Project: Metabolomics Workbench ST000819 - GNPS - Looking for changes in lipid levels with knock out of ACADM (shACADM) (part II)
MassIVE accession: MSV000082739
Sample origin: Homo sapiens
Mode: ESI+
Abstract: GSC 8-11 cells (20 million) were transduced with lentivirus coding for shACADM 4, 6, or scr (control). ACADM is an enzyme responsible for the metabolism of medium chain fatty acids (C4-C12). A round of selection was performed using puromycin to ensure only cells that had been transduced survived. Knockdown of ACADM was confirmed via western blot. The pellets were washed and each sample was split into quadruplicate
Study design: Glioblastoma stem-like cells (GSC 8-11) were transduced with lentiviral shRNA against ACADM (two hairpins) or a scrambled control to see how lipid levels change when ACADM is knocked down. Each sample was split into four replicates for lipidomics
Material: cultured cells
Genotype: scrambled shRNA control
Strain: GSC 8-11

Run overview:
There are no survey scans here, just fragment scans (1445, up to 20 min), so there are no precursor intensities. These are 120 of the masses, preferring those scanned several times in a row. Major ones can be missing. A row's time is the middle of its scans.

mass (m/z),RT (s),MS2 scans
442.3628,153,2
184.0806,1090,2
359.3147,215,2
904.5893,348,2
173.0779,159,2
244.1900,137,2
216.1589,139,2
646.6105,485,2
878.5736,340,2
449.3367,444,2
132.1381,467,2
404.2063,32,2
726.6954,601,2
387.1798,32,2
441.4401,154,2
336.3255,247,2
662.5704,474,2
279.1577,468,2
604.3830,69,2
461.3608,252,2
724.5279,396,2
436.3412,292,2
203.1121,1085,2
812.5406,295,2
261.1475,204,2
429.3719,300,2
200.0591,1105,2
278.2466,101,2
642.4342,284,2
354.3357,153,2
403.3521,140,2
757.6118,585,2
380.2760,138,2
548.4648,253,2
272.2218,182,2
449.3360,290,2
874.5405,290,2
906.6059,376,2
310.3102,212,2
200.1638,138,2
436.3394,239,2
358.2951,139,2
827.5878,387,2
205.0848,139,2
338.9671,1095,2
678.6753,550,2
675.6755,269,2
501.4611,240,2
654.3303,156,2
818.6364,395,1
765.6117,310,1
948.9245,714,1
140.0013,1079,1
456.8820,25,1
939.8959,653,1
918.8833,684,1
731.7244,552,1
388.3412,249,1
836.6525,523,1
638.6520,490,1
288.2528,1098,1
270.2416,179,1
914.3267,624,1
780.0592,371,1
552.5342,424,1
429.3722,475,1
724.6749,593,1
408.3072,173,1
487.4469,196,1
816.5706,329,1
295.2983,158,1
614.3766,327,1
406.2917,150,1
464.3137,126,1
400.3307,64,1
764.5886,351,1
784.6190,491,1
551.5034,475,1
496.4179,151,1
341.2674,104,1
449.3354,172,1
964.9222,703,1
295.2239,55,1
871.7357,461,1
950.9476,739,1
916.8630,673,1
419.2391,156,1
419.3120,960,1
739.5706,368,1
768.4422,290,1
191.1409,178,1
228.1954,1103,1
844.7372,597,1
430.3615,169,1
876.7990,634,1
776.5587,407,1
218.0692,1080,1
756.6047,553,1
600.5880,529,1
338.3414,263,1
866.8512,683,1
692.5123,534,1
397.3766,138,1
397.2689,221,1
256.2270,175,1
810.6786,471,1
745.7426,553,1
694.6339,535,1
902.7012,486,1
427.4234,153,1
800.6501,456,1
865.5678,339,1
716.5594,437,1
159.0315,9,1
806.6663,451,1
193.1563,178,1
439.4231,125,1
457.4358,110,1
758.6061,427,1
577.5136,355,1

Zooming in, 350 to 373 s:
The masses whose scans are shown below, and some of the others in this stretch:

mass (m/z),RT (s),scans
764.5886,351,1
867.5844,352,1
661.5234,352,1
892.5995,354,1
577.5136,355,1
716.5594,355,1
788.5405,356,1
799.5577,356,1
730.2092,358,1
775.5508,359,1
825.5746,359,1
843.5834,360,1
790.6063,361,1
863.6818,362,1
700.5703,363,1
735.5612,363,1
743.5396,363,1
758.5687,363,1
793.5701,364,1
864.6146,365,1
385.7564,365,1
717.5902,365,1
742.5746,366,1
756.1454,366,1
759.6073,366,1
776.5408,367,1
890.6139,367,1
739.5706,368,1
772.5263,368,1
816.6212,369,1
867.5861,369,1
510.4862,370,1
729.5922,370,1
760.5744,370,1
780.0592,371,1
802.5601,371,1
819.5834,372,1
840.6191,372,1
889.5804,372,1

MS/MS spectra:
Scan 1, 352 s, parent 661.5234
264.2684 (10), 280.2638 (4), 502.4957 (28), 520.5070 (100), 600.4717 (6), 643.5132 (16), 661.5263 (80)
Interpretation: Probably PE-Cer 34:1;O2, C36H73N2O6P, as [M+H]+. Estimated probability 0.73.
Assigned peaks:
264.2684 = C18H34N+
502.4957 = C34H64NO+
520.5070 = C34H66NO2+
600.4717 = C34H67NO5P+ (loss of C2H7NO)
643.5132 = C36H72N2O5P+ (loss of H2O)
661.5263 = precursor

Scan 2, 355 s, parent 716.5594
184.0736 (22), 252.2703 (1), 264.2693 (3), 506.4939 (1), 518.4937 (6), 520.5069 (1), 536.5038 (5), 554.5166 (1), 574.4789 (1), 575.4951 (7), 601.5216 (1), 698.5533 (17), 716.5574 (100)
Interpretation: Lipid: PC O-32:2 (C40H78NO7P, [M+H]+).
Assigned peaks:
184.0736 = C5H15NO4P+
264.2693 = C18H34N+
506.4939 = C33H64NO2+
518.4937 = C34H64NO2+
536.5038 = C34H66NO3+
716.5574 = precursor

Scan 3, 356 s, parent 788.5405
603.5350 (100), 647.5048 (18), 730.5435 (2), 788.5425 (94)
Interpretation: Ion formula C42H79NO10P+; adduct and structure open. Estimated probability 0.98. Class: Glycerophospholipids.
Assigned peaks:
603.5350 = C39H71O4+
788.5425 = precursor

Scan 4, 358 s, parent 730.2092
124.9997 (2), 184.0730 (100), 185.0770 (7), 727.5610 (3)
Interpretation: Candidate ion formulas, none certain: C36H37NNaO14+ 0.13. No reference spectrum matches.

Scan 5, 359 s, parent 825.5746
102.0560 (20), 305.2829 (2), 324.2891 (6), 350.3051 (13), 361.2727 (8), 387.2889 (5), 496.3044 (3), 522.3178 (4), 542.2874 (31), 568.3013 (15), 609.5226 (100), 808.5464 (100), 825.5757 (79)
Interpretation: Mass differences fit NH3 to 808.5464. Fragments with one fitting formula: 102.0560 C4H8NO2+. Formula: undetermined. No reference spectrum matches.

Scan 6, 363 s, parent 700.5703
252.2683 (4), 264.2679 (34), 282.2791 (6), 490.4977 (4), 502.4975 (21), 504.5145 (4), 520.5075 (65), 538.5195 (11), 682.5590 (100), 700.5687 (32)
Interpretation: Level 3: HexCer 18:1;O2/16:0 | C40H77NO8 | [M+H]+.
Assigned peaks:
252.2683 = C17H34N+
264.2679 = C18H34N+
282.2791 = C18H36NO+
502.4975 = C34H64NO+
504.5145 = C34H66NO+
520.5075 = C34H66NO2+
538.5195 = C34H68NO3+
682.5590 = C40H76NO7+ (loss of H2O)
700.5687 = precursor

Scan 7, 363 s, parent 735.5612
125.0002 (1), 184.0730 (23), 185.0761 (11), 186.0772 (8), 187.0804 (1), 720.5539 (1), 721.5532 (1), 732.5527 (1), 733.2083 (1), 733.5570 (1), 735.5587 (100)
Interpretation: Candidate ion formulas, none certain: C39H80N2O8P+ 0.17. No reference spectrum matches.

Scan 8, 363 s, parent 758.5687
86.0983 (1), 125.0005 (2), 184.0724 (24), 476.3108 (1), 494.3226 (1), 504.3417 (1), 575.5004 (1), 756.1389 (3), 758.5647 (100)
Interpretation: Fragments are those of a phosphatidylcholine. Mass fits PC 34:2, C42H80NO8P, as [M+H]+.
Assigned peaks:
125.0005 = C2H6O4P+
184.0724 = C5H15NO4P+
494.3226 = C24H49NO7P+
758.5647 = precursor

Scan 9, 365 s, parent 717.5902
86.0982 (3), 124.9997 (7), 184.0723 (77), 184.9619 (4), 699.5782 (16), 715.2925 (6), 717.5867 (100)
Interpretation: Level 3: SM 35:1;O2 | C40H81N2O6P | [M+H]+.
Assigned peaks:
124.9997 = C2H6O4P+
184.0723 = C5H15NO4P+
699.5782 = C40H80N2O5P+ (loss of H2O)
717.5867 = precursor

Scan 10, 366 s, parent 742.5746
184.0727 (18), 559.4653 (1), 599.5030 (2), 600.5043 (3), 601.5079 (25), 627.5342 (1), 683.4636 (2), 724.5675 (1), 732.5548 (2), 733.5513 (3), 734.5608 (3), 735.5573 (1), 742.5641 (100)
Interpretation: Level 3: PC O-34:3 | C42H80NO7P | [M+H]+. Sum composition; the individual chains are not resolved.
Assigned peaks:
184.0727 = C5H15NO4P+
599.5030 = C39H67O4+

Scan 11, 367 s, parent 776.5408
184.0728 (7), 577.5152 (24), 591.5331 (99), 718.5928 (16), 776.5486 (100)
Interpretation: Level 3: PS 35:1 | C41H78NO10P | [M+H]+.
Assigned peaks:
577.5152 = C37H69O4+
591.5331 = C38H71O4+
776.5486 = precursor

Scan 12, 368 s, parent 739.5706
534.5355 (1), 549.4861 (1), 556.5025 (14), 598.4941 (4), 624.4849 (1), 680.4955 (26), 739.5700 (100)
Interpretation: Comes out with scan 9, and together they fit one molecule, C40H81N2O6P, as [M+H]+ there and [M+Na]+ here. That would make the ion C40H81N2NaO6P+.
Assigned peaks:
680.4955 = C37H72NNaO6P+ (loss of C3H9N)
739.5700 = precursor

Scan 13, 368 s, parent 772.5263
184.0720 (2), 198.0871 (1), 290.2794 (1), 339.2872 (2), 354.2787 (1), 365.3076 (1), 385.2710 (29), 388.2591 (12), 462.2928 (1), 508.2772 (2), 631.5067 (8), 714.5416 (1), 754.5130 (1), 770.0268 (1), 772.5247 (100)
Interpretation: Ion formula C45H75NO7P+; adduct and structure open. Estimated probability 1.00. Class: Glycerophospholipids.
Assigned peaks:
184.0720 = C5H15NO4P+
339.2872 = C21H39O3+
388.2591 = C20H39NO4P+
631.5067 = C43H67O3+
754.5130 = C45H73NO6P+ (loss of H2O)
772.5247 = precursor

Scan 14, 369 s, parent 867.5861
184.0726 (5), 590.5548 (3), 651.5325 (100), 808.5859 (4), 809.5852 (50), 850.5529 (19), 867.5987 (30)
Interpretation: Tentative composition C47H84N2O10P+. This ion alone may not settle the call. Estimated probability 0.74.
Assigned peaks:
184.0726 = C5H15NO4P+
850.5529 = C47H81NO10P+ (loss of NH3)

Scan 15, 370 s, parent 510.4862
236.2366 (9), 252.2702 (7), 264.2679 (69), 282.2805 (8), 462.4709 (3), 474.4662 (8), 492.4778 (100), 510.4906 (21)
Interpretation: ceramide; Cer 18:1;O2/14:0; C32H63NO3; [M+H]+.
Assigned peaks:
236.2366 = C16H30N+
252.2702 = C17H34N+
264.2679 = C18H34N+
282.2805 = C18H36NO+
474.4662 = C32H60NO+ (loss of 2 H2O)
492.4778 = C32H62NO2+ (loss of H2O)
510.4906 = precursor

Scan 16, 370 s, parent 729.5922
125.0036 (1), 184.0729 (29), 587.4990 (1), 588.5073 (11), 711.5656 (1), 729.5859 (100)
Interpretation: Level 3: SM 36:2;O2 | C41H81N2O6P | [M+H]+.
Assigned peaks:
184.0729 = C5H15NO4P+
729.5859 = precursor

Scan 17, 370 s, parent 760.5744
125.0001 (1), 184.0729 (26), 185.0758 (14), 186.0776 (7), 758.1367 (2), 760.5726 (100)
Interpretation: Probably PC 34:2, C42H80NO8P, as [M+H]+. What was isolated is the M+2 isotope of that ion. Estimated probability 0.89.

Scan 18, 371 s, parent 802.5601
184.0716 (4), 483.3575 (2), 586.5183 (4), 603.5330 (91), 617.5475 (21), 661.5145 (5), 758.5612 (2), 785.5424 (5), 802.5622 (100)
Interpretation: Ion formula C43H81NO10P+; adduct and structure open. Estimated probability 1.00. Class: Glycerophospholipids.
Assigned peaks:
586.5183 = C38H68NO3+
603.5330 = C39H71O4+
617.5475 = C40H73O4+
661.5145 = C37H74O7P+
802.5622 = precursor

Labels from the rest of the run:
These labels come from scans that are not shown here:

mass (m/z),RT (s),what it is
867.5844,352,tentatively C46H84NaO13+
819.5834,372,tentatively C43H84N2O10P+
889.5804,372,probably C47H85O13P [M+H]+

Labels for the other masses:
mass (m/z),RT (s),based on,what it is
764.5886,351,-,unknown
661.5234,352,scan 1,"likely PE-Cer 34:1;O2, C36H73N2O6P [M+H]+"
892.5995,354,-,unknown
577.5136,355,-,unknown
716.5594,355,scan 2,"PC O-32:2, C40H78NO7P [M+H]+"
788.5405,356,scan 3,C42H79NO10P+
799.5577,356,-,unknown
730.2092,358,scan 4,unknown
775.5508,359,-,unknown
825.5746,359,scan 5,unknown
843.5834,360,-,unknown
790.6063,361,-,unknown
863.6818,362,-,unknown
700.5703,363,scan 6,"HexCer 18:1;O2/16:0, C40H77NO8 [M+H]+"
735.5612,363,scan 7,unknown
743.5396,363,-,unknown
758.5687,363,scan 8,"PC 34:2, C42H80NO8P [M+H]+"
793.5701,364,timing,probably [M+NH4]+ of the molecule that gives 776.5408 (PS 35:1)
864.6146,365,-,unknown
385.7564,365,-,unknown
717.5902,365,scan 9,"SM 35:1;O2, C40H81N2O6P [M+H]+"
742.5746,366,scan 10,"PC O-34:3, C42H80NO7P [M+H]+"
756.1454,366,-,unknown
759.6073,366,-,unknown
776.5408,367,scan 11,"PS 35:1, C41H78NO10P [M+H]+"
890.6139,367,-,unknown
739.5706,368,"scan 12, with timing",probably [M+Na]+ of the molecule that gives 717.5902 (SM 35:1;O2)
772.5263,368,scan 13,C45H75NO7P+
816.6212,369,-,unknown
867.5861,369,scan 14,tentatively C47H84N2O10P+
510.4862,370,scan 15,"Cer 18:1;O2/14:0, C32H63NO3 [M+H]+"
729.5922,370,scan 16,"SM 36:2;O2, C41H81N2O6P [M+H]+"
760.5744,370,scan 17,perhaps an isotope peak of C42H81NO8P+
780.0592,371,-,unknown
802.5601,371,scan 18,C43H81NO10P+
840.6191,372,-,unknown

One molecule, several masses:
- At 365 s, 2 masses probably come from one molecule, SM 35:1;O2 (C40H81N2O6P): 717.5902 [M+H]+ and 739.5706 [M+Na]+.
- At 367 s, 2 masses probably come from one molecule, PS 35:1 (C41H78NO10P): 776.5408 [M+H]+ and 793.5701 [M+NH4]+.